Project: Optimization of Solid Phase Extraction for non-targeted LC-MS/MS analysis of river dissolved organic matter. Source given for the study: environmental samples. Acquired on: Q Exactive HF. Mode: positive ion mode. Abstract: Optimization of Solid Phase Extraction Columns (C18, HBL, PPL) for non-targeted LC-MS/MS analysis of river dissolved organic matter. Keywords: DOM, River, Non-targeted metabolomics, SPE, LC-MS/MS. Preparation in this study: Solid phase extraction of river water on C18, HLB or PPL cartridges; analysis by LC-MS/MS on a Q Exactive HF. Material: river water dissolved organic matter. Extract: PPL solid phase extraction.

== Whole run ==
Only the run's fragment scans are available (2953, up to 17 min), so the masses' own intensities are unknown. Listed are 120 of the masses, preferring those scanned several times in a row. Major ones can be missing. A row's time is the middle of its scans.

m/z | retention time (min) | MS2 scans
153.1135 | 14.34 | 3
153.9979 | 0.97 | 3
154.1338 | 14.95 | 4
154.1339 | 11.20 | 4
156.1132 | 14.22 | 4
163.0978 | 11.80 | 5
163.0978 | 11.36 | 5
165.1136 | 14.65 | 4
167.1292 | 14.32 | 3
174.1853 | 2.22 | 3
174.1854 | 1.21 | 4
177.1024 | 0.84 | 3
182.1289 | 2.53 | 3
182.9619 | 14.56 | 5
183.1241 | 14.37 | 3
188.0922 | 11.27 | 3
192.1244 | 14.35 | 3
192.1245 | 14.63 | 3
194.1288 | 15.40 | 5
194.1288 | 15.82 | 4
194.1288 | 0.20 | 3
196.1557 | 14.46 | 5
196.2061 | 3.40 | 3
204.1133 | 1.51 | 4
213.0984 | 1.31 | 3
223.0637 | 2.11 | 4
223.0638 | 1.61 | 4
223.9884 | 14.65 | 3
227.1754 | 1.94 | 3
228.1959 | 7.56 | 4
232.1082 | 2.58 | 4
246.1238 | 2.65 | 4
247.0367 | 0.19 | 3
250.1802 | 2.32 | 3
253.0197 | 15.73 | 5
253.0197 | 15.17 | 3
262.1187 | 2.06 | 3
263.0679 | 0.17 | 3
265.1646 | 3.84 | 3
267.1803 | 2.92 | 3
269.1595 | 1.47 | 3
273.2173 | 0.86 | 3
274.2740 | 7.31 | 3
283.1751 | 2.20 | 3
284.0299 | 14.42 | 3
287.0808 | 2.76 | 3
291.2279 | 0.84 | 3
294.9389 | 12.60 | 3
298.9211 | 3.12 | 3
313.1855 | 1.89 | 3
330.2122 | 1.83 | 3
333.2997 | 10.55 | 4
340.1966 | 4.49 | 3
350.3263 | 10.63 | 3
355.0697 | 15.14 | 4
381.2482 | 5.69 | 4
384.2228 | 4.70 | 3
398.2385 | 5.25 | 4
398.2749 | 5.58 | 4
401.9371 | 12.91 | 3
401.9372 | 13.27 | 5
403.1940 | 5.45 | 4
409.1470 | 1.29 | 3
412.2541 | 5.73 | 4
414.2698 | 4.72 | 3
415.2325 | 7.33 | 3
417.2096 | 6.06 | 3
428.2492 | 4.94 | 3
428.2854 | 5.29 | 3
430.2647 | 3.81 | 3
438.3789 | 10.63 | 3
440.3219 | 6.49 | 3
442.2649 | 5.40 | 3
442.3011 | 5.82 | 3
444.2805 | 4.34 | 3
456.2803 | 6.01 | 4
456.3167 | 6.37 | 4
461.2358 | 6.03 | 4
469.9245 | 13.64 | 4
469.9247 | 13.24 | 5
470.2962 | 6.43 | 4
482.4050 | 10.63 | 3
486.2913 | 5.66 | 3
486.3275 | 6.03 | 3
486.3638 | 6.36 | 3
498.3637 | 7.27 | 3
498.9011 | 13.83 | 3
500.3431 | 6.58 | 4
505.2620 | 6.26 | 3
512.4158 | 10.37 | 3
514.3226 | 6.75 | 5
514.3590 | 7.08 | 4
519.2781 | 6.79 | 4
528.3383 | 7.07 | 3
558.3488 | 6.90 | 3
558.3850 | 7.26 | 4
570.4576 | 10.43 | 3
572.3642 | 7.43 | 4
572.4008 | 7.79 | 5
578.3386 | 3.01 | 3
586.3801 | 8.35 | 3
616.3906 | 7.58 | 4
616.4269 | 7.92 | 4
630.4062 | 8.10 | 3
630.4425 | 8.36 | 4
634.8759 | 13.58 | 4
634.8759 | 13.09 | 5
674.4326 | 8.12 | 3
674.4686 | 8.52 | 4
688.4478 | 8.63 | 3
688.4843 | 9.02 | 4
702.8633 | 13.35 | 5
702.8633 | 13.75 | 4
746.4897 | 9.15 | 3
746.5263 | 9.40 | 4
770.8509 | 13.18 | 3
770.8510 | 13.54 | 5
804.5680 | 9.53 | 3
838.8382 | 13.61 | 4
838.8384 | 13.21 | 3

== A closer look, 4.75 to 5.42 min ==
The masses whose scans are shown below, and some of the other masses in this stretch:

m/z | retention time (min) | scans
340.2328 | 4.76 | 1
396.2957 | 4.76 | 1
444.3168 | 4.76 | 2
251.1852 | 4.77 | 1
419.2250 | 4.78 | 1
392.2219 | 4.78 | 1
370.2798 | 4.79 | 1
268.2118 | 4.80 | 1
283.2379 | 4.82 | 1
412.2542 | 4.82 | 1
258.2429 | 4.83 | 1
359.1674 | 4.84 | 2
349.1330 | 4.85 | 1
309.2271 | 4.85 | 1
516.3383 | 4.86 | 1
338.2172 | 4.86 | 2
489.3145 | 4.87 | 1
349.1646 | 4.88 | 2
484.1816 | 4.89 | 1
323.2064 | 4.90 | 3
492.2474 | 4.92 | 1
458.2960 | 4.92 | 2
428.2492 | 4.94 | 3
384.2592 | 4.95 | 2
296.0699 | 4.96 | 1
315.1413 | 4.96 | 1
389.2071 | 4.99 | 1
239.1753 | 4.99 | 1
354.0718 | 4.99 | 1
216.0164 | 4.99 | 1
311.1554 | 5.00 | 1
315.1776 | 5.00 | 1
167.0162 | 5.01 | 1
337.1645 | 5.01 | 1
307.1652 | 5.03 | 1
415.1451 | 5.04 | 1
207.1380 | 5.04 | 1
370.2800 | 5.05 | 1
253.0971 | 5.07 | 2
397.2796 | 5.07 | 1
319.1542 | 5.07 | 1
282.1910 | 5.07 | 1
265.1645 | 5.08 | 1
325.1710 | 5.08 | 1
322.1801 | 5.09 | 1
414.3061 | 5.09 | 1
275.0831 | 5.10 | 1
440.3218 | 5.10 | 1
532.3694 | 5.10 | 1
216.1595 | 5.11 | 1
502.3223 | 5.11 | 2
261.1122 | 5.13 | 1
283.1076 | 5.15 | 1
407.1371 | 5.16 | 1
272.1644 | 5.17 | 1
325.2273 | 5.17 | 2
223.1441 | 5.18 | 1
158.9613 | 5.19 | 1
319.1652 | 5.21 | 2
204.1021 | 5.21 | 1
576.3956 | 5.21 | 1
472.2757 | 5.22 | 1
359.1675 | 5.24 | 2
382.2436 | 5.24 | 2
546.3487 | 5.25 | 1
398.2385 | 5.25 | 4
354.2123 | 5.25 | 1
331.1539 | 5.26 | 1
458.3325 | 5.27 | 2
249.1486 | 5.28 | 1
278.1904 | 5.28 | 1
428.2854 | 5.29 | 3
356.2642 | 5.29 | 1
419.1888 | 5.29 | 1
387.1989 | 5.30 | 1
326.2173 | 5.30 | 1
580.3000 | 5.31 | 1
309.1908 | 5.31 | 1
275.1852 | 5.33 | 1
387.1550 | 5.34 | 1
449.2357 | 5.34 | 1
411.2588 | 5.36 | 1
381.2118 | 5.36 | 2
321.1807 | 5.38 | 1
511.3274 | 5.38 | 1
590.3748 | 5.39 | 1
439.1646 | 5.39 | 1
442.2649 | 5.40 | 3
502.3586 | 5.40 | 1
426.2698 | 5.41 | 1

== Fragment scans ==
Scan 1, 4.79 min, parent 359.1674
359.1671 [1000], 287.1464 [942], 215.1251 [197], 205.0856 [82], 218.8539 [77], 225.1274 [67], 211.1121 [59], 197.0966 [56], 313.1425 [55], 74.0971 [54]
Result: C15H28NaO8+; most likely C15H28O8 as [M+Na]+. No structure assigned. This scan alone may not settle the call.
Peaks: 359.1671 C15H28NaO8+ (precursor); 287.1464 C12H24NaO6+ (C3H4O2 lost); 215.1251 C9H20NaO4+; 205.0856 C12H13O3+; 197.0966 C14H13O+
Structure candidates for C15H28O8 [M+Na]+, most likely first: C=COCCOCCOCCOCCOCCOCCC(=O)O, p=11%; not listed, p=89%

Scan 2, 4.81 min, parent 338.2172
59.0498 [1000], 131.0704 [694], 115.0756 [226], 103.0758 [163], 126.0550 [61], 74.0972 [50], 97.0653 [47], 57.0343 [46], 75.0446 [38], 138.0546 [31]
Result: Best ion formula, uncertain: C15H32NO7+.
Peaks: 131.0704 C6H11O3+; 115.0756 C6H11O2+; 103.0758 C5H11O2+; 97.0653 C6H9O+; 59.0498 C3H7O+; 57.0343 C3H5O+

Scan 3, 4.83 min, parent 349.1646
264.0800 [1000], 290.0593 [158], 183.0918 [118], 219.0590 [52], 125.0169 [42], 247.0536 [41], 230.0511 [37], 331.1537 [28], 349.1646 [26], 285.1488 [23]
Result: C19H25O6+; most likely C19H24O6 as [M+H]+. No structure assigned.

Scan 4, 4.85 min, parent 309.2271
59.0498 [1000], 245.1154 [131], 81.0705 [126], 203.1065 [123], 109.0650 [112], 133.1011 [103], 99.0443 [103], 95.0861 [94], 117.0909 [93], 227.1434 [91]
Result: Best ion formula, uncertain: C15H33O6+.
Peaks: 133.1011 C10H13+; 117.0909 C6H13O2+; 109.0650 C7H9O+; 99.0443 C5H7O2+; 95.0861 C7H11+; 81.0705 C6H9+; 59.0498 C3H7O+
Structure candidates for C15H32O6 [M+H]+, most likely first: PPG (5), CC(O)COC(C)COC(C)COC(C)COC(C)CO, p=14%; 2-[2-(2-hydroxypropoxy)propoxy]-7-methyloctane-1,5,7-triol, CC(O)COC(C)COC(CO)CCC(O)CC(C)(C)O, p=4%; CC(O)COC(C)COCC(C)OCC(C)OCC(C)O, p=3%; not listed, p=79%

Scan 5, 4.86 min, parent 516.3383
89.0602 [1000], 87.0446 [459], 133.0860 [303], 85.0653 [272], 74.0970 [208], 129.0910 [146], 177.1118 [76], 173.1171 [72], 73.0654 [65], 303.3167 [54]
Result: The ion is C23H50NO11+. This scan alone may not settle the call.
Peaks: 177.1118 C8H17O4+; 173.1171 C9H17O3+; 133.0860 C6H13O3+; 129.0910 C7H13O2+; 89.0602 C4H9O2+; 87.0446 C4H7O2+; 85.0653 C5H9O+; 73.0654 C4H9O+

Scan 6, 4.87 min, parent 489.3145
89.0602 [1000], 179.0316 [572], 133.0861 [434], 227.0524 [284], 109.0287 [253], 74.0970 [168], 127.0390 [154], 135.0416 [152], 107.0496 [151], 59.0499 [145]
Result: Fragments with one fitting formula: 133.0861 C6H13O3+, 127.0390 C6H7O3+, 109.0287 C6H5O2+, 107.0496 C7H7O+, 89.0602 C4H9O2+, 74.0970 C4H12N+. Often a marker: 133.0861 (polyethylene glycol unit), 89.0602 (polyethylene glycol unit); isomers are possible. Formula: undetermined. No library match.

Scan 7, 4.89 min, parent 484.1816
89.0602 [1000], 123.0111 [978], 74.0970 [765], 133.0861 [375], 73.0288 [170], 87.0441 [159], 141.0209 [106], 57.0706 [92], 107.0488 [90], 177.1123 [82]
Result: Fragments with one fitting formula: 133.0861 C6H13O3+, 107.0488 C7H7O+, 89.0602 C4H9O2+, 87.0441 C4H7O2+, 74.0970 C4H12N+, 73.0288 C3H5O2+. Often a marker: 133.0861 (polyethylene glycol unit), 89.0602 (polyethylene glycol unit); isomers are possible. Formula: undetermined. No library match.

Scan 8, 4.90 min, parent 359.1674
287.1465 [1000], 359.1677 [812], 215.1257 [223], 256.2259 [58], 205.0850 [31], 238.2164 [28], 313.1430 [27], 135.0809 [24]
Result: C15H28NaO8+; most likely C15H28O8 as [M+Na]+. No structure assigned. This scan alone may not settle the call.
Peaks: 359.1677 C15H28NaO8+ (precursor); 287.1465 C12H24NaO6+ (C3H4O2 lost); 215.1257 C9H20NaO4+
Structure candidates for C15H28O8 [M+Na]+, most likely first: C=COCCOCCOCCOCCOCCOCCC(=O)O, p=11%; not listed, p=89%

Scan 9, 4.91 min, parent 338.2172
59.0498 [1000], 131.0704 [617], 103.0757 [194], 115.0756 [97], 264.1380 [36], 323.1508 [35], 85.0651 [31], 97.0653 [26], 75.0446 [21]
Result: Best ion formula, uncertain: C15H32NO7+.
Peaks: 131.0704 C6H11O3+; 115.0756 C6H11O2+; 103.0757 C5H11O2+; 59.0498 C3H7O+

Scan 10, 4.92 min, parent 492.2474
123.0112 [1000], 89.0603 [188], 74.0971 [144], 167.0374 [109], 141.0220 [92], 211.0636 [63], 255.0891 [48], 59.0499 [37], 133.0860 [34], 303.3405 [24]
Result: Best ion formula, uncertain: C19H42NO11S+.
Peaks: 211.0636 C7H15O5S+; 167.0374 C5H11O4S+; 141.0220 C3H9O4S+; 123.0112 C3H7O3S+; 89.0603 C4H9O2+
Structure candidates for C19H38O11S [M+NH4]+, most likely first: CC(C)(C)OC(=O)COCCOCCOCCOCCOCCOCCOS(C)(=O)=O (in silico), p=20%; not listed, p=80%

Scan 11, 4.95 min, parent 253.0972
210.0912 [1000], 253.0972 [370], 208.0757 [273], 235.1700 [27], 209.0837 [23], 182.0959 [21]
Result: [M+H]+ of C15H12N2O2, probably Oxcarbazepine, NC(=O)N1c2ccccc2CC(=O)c2ccccc21.
Peaks: 253.0972 C15H13N2O2+ (precursor); 210.0912 C14H12NO+ (HNCO lost); 208.0757 C14H10NO+ (CH3NO lost)
Structure candidates for C15H12N2O2 [M+H]+, most likely first: Oxcarbazepine, NC(=O)N1c2ccccc2CC(=O)c2ccccc21, p=71%; NC(=O)N1C2=CC3OC3C=C2C=Cc2ccccc21, p=10%; Carbamazepine-10,11-epoxide, NC(=O)N1c2ccccc2C2OC2c2ccccc21, p=4%; 2-Hydroxycarbamazepine, NC(=O)N1c2ccccc2C=Cc2cc(O)ccc21, p=3%; not listed, p=12%

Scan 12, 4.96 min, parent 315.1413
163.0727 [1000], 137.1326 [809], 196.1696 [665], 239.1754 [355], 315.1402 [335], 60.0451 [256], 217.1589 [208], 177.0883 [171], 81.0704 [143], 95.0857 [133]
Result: Fragments with one fitting formula: 137.1326 C10H17+, 95.0857 C7H11+, 81.0704 C6H9+. Formula: undetermined. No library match.

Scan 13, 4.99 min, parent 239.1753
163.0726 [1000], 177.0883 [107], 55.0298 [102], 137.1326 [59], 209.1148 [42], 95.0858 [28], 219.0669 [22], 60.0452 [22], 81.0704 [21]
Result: Best ion formula, uncertain: C13H23N2O2+. Another ion of the same compound would help confirm this. Some main peaks are unassigned, so the spectrum may be mixed.

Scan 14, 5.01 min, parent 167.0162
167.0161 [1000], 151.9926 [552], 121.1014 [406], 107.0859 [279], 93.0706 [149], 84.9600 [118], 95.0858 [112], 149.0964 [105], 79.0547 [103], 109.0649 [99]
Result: Fragments with one fitting formula: 79.0547 C6H7+. Formula: undetermined. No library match.

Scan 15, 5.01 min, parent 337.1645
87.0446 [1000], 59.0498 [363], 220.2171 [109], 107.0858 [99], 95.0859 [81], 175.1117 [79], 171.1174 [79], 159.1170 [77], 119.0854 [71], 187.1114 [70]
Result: C18H25O6+; most likely C18H24O6 as [M+H]+. No structure assigned.
Peaks: 187.1114 C13H15O+; 175.1117 C12H15O+; 171.1174 C13H15+; 159.1170 C12H15+; 119.0854 C9H11+; 107.0858 C8H11+; 95.0859 C7H11+; 87.0446 C4H7O2+; 59.0498 C3H7O+

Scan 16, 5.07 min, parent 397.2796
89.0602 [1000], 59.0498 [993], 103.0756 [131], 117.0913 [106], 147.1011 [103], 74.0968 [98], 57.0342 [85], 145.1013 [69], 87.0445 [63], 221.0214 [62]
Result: C19H41O8+; most likely C19H40O8 as [M+H]+. No structure assigned.
Peaks: 147.1011 C7H15O3+; 145.1013 C11H13+; 117.0913 C6H13O2+; 103.0756 C5H11O2+; 89.0602 C4H9O2+; 87.0445 C4H7O2+; 59.0498 C3H7O+; 57.0342 C3H5O+

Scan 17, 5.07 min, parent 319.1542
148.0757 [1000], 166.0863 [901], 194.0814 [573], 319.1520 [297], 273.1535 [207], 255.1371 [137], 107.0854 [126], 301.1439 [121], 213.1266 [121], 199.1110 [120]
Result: Best ion formula, uncertain: C18H23O5+. Some main peaks are unassigned, so the spectrum may be mixed.

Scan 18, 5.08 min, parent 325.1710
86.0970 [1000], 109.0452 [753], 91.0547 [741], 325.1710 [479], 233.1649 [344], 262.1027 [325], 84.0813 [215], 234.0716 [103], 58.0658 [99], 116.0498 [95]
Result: [M+H]+ of C20H21FN2O, probably Citalopram, CN(C)CCCC1(c2ccc(F)cc2)OCc2cc(C#N)ccc21.
Peaks: 325.1710 C20H22FN2O+ (precursor); 262.1027 C18H13FN+; 109.0452 C7H6F+ fluorobenzyl; 86.0970 C5H12N+ (*CCCN(C)C); 84.0813 C5H10N+; 58.0658 C3H8N+ dimethyliminium
Structure candidates for C20H21FN2O [M+H]+, most likely first: Citalopram, CN(C)CCCC1(c2ccc(F)cc2)OCc2cc(C#N)ccc21, p=87%; not listed, p=13%

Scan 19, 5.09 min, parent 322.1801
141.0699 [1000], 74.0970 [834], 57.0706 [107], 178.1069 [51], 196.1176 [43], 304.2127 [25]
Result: Best ion formula, uncertain: C21H24NO2+.
Peaks: 141.0699 C11H9+; 74.0970 C4H12N+; 57.0706 C4H9+

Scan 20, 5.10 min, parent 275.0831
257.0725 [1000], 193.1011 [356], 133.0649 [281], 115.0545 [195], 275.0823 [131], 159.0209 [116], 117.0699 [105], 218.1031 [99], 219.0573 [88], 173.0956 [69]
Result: Probably not a sample metabolite as such: calcium adduct ion, CaC13H17NO3+.

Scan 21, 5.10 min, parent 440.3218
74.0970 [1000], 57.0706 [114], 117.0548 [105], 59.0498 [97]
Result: Best ion formula, uncertain: C21H46NO8+. Another ion of the same compound would help confirm this.
Peaks: 117.0548 C5H9O3+; 74.0970 C4H12N+; 59.0498 C3H7O+; 57.0706 C4H9+

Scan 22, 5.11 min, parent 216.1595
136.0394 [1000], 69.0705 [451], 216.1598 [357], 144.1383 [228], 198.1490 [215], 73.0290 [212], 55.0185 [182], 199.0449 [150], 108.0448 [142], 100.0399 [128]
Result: The ion is C11H22NO3+.
Peaks: 216.1598 C11H22NO3+ (precursor); 198.1490 C11H20NO2+ (H2O lost); 144.1383 C8H18NO+ (C3H4O2 lost); 108.0448 C6H6NO+; 100.0399 C4H6NO2+; 73.0290 C3H5O2+; 69.0705 C5H9+; 55.0185 C3H3O+

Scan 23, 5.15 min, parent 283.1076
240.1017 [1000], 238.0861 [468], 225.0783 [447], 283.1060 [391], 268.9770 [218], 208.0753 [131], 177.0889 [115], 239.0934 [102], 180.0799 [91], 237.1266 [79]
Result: C16H15N2O3+; most likely C16H14N2O3 as [M+H]+. No structure assigned.
Peaks: 283.1060 C16H15N2O3+ (precursor); 240.1017 C15H14NO2+ (HNCO lost); 239.0934 C15H13NO2+•; 238.0861 C15H12NO2+ (CH3NO lost); 225.0783 C14H11NO2+•; 208.0753 C14H10NO+ (C2H5NO2 lost)
Structure candidates for C16H14N2O3 [M+H]+, most likely first: 3-hydroxy-2-methoxybenzo[b][1]benzazepine-11-carboxamide, COc1cc2c(cc1O)C=Cc1ccccc1N2C(N)=O, p=27%; 3-hydroxy-4-methoxybenzo[b][1]benzazepine-11-carboxamide, COc1c(O)ccc2c1C=Cc1ccccc1N2C(N)=O, p=3%; not listed, p=70%

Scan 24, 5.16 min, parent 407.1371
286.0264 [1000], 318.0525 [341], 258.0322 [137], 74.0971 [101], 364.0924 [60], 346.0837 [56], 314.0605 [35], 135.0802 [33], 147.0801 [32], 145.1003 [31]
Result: [M+H]+ of C20H23ClN2O5, probably Amlodipine metabolite M9, CCOC(=O)c1c(COCCN)nc(C)c(C(=O)OC)c1-c1ccccc1Cl. Some main peaks are unassigned, so the spectrum may be mixed.

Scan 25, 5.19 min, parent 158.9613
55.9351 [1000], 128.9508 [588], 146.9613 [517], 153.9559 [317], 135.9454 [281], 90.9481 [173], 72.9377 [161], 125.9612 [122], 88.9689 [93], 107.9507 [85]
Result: Reads as salt cluster ion.

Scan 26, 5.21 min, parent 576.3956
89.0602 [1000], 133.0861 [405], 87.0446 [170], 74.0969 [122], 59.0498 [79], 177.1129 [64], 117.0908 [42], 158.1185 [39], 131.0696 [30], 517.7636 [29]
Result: C26H58NO12+; most likely C26H54O12 as [M+NH4]+. No structure assigned.
Peaks: 177.1129 C8H17O4+; 133.0861 C6H13O3+; 117.0908 C6H13O2+; 89.0602 C4H9O2+; 87.0446 C4H7O2+; 59.0498 C3H7O+
Structure candidates for C26H54O12 [M+NH4]+, most likely first: CCCCOCCOCCOCCOCCOCCOCCOCCOCCOCCOCCOCCO, p=20%; CC(C)(C)OCCOCCOCCOCCOCCOCCOCCOCCOCCOCCOCCO (in silico), p=4%; not listed, p=76%

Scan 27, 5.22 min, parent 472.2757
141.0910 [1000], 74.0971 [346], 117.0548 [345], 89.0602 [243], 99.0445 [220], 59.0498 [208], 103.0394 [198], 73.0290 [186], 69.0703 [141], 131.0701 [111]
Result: Best ion formula, uncertain: C20H42NO11+.
Peaks: 141.0910 C8H13O2+; 131.0701 C6H11O3+; 117.0548 C5H9O3+; 103.0394 C4H7O3+; 99.0445 C5H7O2+; 89.0602 C4H9O2+; 73.0290 C3H5O2+; 69.0703 C5H9+; 59.0498 C3H7O+

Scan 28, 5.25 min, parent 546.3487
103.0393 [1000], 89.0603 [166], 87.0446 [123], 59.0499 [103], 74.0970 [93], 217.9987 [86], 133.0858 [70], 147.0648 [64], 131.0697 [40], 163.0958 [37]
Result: C24H52NO12+; most likely C24H48O12 as [M+NH4]+. No structure assigned.
Peaks: 147.0648 C6H11O4+; 133.0858 C6H13O3+; 103.0393 C4H7O3+; 89.0603 C4H9O2+; 87.0446 C4H7O2+; 59.0499 C3H7O+
Structure candidates for C24H48O12 [M+NH4]+, most likely first: CC(C)(C)OC(=O)COCCOCCOCCOCCOCCOCCOCCOCCOCCO, p=49%; not listed, p=51%

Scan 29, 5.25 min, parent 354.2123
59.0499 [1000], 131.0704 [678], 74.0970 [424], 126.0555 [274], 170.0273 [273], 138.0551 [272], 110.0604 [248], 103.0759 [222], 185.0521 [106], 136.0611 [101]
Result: Best ion formula, uncertain: C15H32NO8+.
Peaks: 131.0704 C6H11O3+; 103.0759 C5H11O2+; 59.0499 C3H7O+

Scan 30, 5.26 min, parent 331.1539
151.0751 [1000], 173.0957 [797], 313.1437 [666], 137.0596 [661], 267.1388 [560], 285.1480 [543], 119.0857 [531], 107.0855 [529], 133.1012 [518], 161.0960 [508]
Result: The ion is C19H23O5+.
Peaks: 313.1437 C19H21O4+ (H2O lost); 285.1480 C18H21O3+ (CH2O2 lost); 267.1388 C18H19O2+ (CH2O2 + H2O lost); 173.0957 C12H13O+; 161.0960 C11H13O+; 151.0751 C9H11O2+; 137.0596 C8H9O2+; 133.1012 C10H13+; 119.0857 C9H11+; 107.0855 C8H11+
Structure candidates, most likely first: Ineleganolide, C=C(C)C1CC(=O)C2C3OC4(C)CC5OC(=O)C(C2C1)C5C4C3=O as [M+H]+, p=16%; Abybetaomicin H, CC1CC(C)C(=O)C2=C3OC4C(C)CC3(OC2=O)C(CCC1=O)C4O as [M+H-H2O]+, p=4%; C=C(C)C1CC(=O)C2C(C1)C1C(=O)OC3C1CC(=O)C2C3C(C)=O as [M+H]+, p=4%; Podolide, CC(C)C1OC(=O)C=C2C3(C)CC=CC4(C)C(=O)OC(C43)C3OC213 as [M+H]+, p=3%; not listed, p=73%

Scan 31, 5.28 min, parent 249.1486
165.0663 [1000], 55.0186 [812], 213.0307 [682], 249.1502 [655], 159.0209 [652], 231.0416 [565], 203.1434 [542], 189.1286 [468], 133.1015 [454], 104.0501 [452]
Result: C15H21O3+; most likely C15H20O3 as [M+H]+. No structure assigned.
Peaks: 249.1502 C15H21O3+ (precursor); 203.1434 C14H19O+ (CH2O2 lost); 189.1286 C13H17O+ (C2H4O2 lost); 133.1015 C10H13+; 55.0186 C3H3O+

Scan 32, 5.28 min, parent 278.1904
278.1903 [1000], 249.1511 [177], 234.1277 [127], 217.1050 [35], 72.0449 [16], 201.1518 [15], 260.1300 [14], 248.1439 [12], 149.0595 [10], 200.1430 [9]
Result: Ranked ion formulas (unconfirmed): C20H24N+, score 0.95. Top candidate: [M+H]+ of C20H23N. Assuming C20H24N+: assigned ions: 248.1439 C18H18N+, 234.1277 C17H16N+, 200.1430 C14H18N+. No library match.

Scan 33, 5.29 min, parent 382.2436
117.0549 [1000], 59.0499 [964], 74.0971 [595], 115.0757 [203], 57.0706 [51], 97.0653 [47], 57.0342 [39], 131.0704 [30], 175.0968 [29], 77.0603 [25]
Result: The ion is C17H36NO8+.
Peaks: 117.0549 C5H9O3+; 115.0757 C6H11O2+; 97.0653 C6H9O+; 59.0499 C3H7O+; 57.0706 C4H9+

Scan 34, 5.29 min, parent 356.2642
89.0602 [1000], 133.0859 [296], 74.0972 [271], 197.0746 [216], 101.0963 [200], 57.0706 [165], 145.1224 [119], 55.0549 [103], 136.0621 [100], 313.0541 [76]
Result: The ion is C16H38NO7+.
Peaks: 145.1224 C8H17O2+; 133.0859 C6H13O3+; 101.0963 C6H13O+; 89.0602 C4H9O2+; 57.0706 C4H9+; 55.0549 C4H7+

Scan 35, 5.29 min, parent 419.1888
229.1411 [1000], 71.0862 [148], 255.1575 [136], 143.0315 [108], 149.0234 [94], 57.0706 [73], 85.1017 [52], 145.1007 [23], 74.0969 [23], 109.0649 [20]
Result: Fragments with one fitting formula: 85.1017 C6H13+. Ranked ion formulas (unconfirmed): C17H32NaO10+, score 0.28. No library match.

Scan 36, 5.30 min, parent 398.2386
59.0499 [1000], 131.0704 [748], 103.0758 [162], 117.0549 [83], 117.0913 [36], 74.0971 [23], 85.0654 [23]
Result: C17H36NO9+; most likely C17H32O9 as [M+NH4]+. No structure assigned. Class: Carboxylic acids and derivatives.
Peaks: 131.0704 C6H11O3+; 117.0549 C5H9O3+; 103.0758 C5H11O2+; 59.0499 C3H7O+

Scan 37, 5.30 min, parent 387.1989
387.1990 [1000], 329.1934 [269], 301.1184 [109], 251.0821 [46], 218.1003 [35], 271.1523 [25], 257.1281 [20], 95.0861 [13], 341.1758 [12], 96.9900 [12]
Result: C17H32NaO8+; most likely C17H32O8 as [M+Na]+. No structure assigned. Another ion of the same compound would help confirm this.
Peaks: 387.1990 C17H32NaO8+ (precursor); 329.1934 C15H30NaO6+ (C2H2O2 lost); 271.1523 C12H24NaO5+; 96.9900 C2H2NaO3+; 95.0861 C7H11+

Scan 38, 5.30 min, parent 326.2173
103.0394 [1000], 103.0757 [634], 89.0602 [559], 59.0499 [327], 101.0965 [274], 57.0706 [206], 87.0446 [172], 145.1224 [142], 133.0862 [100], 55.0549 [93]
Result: C14H32NO7+; most likely C14H28O7 as [M+NH4]+. No structure assigned.
Peaks: 145.1224 C8H17O2+; 133.0862 C6H13O3+; 103.0757 C5H11O2+; 103.0394 C4H7O3+; 101.0965 C6H13O+; 89.0602 C4H9O2+; 87.0446 C4H7O2+; 59.0499 C3H7O+; 57.0706 C4H9+; 55.0549 C4H7+
Structure candidates for C14H28O7 [M+NH4]+, most likely first: 2-[2-[2-[2-(2-butoxyethoxy)ethoxy]ethoxy]ethoxy]acetic acid, CCCCOCCOCCOCCOCCOCC(=O)O, p=46%; not listed, p=54%

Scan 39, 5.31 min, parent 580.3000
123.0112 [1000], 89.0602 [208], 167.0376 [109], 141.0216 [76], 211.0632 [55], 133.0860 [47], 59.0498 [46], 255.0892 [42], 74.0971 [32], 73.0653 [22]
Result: C23H50NO13S+; most likely C23H46O13S as [M+NH4]+. No structure assigned.
Peaks: 211.0632 C7H15O5S+; 167.0376 C5H11O4S+; 141.0216 C3H9O4S+; 133.0860 C6H13O3+; 123.0112 C3H7O3S+; 89.0602 C4H9O2+; 59.0498 C3H7O+
Structure candidates for C23H46O13S [M+NH4]+, most likely first: CC(C)(C)OC(=O)COCCOCCOCCOCCOCCOCCOCCOCCOS(C)(=O)=O (in silico), p=16%; not listed, p=84%

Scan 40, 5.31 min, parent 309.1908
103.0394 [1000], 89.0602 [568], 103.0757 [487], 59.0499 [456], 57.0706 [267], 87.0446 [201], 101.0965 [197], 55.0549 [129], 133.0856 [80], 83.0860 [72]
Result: Elutes with scan 38, and the two masses fit one molecule, C14H28O7, as [M+NH4]+ there and [M+H]+ here. The ion is then C14H29O7+.
Peaks: 133.0856 C6H13O3+; 103.0757 C5H11O2+; 103.0394 C4H7O3+; 101.0965 C6H13O+; 89.0602 C4H9O2+; 87.0446 C4H7O2+; 83.0860 C6H11+; 59.0499 C3H7O+; 57.0706 C4H9+; 55.0549 C4H7+
Structure candidates for C14H28O7 [M+H]+, most likely first: 2-[2-[2-[2-(2-butoxyethoxy)ethoxy]ethoxy]ethoxy]acetic acid, CCCCOCCOCCOCCOCCOCC(=O)O, p=41%; not listed, p=59%

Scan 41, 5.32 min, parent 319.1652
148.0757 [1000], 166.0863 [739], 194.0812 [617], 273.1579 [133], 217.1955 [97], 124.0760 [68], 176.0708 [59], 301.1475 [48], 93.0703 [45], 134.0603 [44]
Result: C17H23N2O4+; most likely C17H22N2O4 as [M+H]+. No structure assigned.
Peaks: 194.0812 C10H12NO3+; 176.0708 C10H10NO2+; 166.0863 C9H12NO2+; 148.0757 C9H10NO+; 134.0603 C8H8NO+; 124.0760 C7H10NO+; 93.0703 C7H9+

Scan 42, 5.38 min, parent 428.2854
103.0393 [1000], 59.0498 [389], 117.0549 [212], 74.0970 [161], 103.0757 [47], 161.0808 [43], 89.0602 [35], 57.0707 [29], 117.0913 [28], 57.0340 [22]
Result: C19H42NO9+; most likely C19H38O9 as [M+NH4]+. No structure assigned.
Peaks: 161.0808 C7H13O4+; 117.0549 C5H9O3+; 103.0757 C5H11O2+; 103.0393 C4H7O3+; 59.0498 C3H7O+

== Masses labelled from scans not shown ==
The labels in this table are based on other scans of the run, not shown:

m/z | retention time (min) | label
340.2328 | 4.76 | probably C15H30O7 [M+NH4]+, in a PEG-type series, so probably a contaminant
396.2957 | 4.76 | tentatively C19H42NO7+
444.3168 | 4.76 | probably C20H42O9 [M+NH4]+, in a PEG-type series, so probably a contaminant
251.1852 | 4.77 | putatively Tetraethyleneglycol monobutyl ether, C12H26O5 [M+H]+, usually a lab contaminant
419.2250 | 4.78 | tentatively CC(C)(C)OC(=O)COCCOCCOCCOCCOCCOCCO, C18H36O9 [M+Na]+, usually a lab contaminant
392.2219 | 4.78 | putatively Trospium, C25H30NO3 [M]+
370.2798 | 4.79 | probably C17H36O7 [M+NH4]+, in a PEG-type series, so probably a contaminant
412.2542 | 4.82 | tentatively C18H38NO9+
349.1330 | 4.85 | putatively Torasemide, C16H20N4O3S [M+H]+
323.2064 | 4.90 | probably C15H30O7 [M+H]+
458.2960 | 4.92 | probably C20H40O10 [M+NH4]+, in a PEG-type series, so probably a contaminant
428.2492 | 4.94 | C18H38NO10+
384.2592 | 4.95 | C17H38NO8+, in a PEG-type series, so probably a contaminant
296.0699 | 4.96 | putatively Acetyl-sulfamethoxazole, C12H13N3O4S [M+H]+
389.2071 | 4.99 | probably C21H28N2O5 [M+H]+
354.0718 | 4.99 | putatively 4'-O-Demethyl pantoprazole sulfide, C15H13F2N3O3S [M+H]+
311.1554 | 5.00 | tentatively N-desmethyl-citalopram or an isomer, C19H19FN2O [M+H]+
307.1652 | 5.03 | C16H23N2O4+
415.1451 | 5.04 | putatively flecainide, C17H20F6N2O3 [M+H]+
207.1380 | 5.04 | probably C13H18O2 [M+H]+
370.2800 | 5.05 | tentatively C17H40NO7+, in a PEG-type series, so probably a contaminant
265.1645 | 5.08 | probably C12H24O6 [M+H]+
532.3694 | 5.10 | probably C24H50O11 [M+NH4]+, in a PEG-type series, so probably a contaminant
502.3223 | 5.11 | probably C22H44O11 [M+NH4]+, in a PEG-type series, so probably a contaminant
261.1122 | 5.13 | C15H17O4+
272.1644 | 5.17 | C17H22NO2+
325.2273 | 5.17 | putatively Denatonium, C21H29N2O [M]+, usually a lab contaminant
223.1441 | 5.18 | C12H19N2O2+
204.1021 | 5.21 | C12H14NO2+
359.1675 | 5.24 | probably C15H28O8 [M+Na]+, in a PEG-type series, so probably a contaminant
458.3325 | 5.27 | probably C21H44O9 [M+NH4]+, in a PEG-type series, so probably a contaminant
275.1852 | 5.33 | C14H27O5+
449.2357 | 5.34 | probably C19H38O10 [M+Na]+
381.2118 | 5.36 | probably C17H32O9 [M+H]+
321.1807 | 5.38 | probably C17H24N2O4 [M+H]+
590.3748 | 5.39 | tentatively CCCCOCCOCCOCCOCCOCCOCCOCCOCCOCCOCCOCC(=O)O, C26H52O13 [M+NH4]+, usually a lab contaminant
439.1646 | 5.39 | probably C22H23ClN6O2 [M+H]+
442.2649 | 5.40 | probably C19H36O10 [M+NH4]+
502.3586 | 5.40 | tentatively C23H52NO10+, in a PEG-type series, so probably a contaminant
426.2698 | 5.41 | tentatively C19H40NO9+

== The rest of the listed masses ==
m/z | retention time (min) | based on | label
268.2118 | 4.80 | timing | probably [M+NH4]+ of the molecule that gives 251.1852 (putatively Tetraethyleneglycol monobutyl ether), usually a lab contaminant
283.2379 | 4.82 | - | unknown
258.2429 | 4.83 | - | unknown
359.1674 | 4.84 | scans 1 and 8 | probably C15H28O8 [M+Na]+, in a PEG-type series, so probably a contaminant
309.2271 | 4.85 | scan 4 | tentatively C15H33O6+
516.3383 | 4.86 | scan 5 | probably C23H50NO11+
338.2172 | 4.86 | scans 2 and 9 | tentatively C15H32NO7+
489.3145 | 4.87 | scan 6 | unknown
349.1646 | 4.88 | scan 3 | probably C19H24O6 [M+H]+
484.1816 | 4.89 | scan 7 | unknown
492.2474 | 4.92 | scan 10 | tentatively C19H42NO11S+
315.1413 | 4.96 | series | likely a PEG-type polymer or detergent, in a series with steps of C2H4O
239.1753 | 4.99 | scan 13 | tentatively C13H23N2O2+ (the spectrum may be mixed)
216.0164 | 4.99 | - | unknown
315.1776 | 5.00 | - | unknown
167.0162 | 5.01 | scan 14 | unknown
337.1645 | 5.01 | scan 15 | probably C18H24O6 [M+H]+
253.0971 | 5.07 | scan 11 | likely Oxcarbazepine, C15H12N2O2 [M+H]+
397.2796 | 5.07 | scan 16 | probably C19H40O8 [M+H]+
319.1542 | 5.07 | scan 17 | tentatively C18H23O5+ (the spectrum may be mixed)
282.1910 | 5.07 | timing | probably [M+NH4]+ of the molecule that gives 265.1645 (C12H24O6)
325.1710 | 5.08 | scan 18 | likely Citalopram, C20H21FN2O [M+H]+
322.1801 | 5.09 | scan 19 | tentatively C21H24NO2+
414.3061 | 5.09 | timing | probably [M+NH4]+ of the molecule that gives 397.2796 (C19H40O8)
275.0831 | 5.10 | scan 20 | probably a calcium adduct ion
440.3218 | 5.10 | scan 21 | tentatively C21H46NO8+
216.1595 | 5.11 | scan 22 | C11H22NO3+
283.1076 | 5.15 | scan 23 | probably C16H14N2O3 [M+H]+
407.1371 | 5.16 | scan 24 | likely Amlodipine metabolite M9, C20H23ClN2O5 [M+H]+ (the spectrum may be mixed)
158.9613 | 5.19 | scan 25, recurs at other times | probably a salt cluster ion (perhaps background, or a peak's tail)
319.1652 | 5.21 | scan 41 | probably C17H22N2O4 [M+H]+
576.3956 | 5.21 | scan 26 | probably C26H54O12 [M+NH4]+, in a PEG-type series, so probably a contaminant
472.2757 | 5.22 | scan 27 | tentatively C20H42NO11+
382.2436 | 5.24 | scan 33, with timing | probably [M+NH4]+ of the molecule that gives 387.1989 (C17H32O8)
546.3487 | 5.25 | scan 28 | probably C24H48O12 [M+NH4]+, in a PEG-type series, so probably a contaminant
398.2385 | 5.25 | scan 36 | probably C17H32O9 [M+NH4]+
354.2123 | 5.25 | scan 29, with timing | probably [M+NH4]+ of the molecule that gives 359.1675 (C15H28O8), in a PEG-type series, so probably a contaminant
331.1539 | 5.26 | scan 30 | C19H23O5+
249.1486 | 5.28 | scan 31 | probably C15H20O3 [M+H]+
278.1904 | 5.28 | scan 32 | unknown
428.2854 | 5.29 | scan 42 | probably C19H38O9 [M+NH4]+, in a PEG-type series, so probably a contaminant
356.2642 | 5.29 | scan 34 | C16H38NO7+
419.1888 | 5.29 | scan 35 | unknown
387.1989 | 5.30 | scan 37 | probably C17H32O8 [M+Na]+
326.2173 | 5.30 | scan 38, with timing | probably [M+NH4]+ of the molecule that gives 309.1908 (C14H28O7)
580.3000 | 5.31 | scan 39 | probably C23H46O13S [M+NH4]+, in a PEG-type series, so probably a contaminant
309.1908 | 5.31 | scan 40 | probably C14H28O7 [M+H]+
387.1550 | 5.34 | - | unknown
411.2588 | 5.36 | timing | probably [M+H]+ of the molecule that gives 428.2854 (C19H38O9), in a PEG-type series, so probably a contaminant
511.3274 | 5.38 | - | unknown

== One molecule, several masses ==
- At 4.77 min, 2 masses probably come from one molecule, putatively Tetraethyleneglycol monobutyl ether (C12H26O5), usually a lab contaminant: 251.1852 [M+H]+ and 268.2118 [M+NH4]+.
- At 5.07 min, 2 masses probably come from one molecule, C19H40O8: 397.2796 [M+H]+ and 414.3061 [M+NH4]+.
- At 5.08 min, 2 masses probably come from one molecule, C12H24O6: 265.1645 [M+H]+ and 282.1910 [M+NH4]+.
- At 5.24 min, 2 masses probably come from one molecule, C15H28O8, in a PEG-type series, so probably a contaminant: 359.1675 [M+Na]+ and 354.2123 [M+NH4]+.
- At 5.29 min, 2 masses probably come from one molecule, C19H38O9, in a PEG-type series, so probably a contaminant: 428.2854 [M+NH4]+ and 411.2588 [M+H]+.
- At 5.30 min, 2 masses probably come from one molecule, C17H32O8: 387.1989 [M+Na]+ and 382.2436 [M+NH4]+.
- At 5.31 min, 2 masses probably come from one molecule, C14H28O7: 309.1908 [M+H]+ and 326.2173 [M+NH4]+.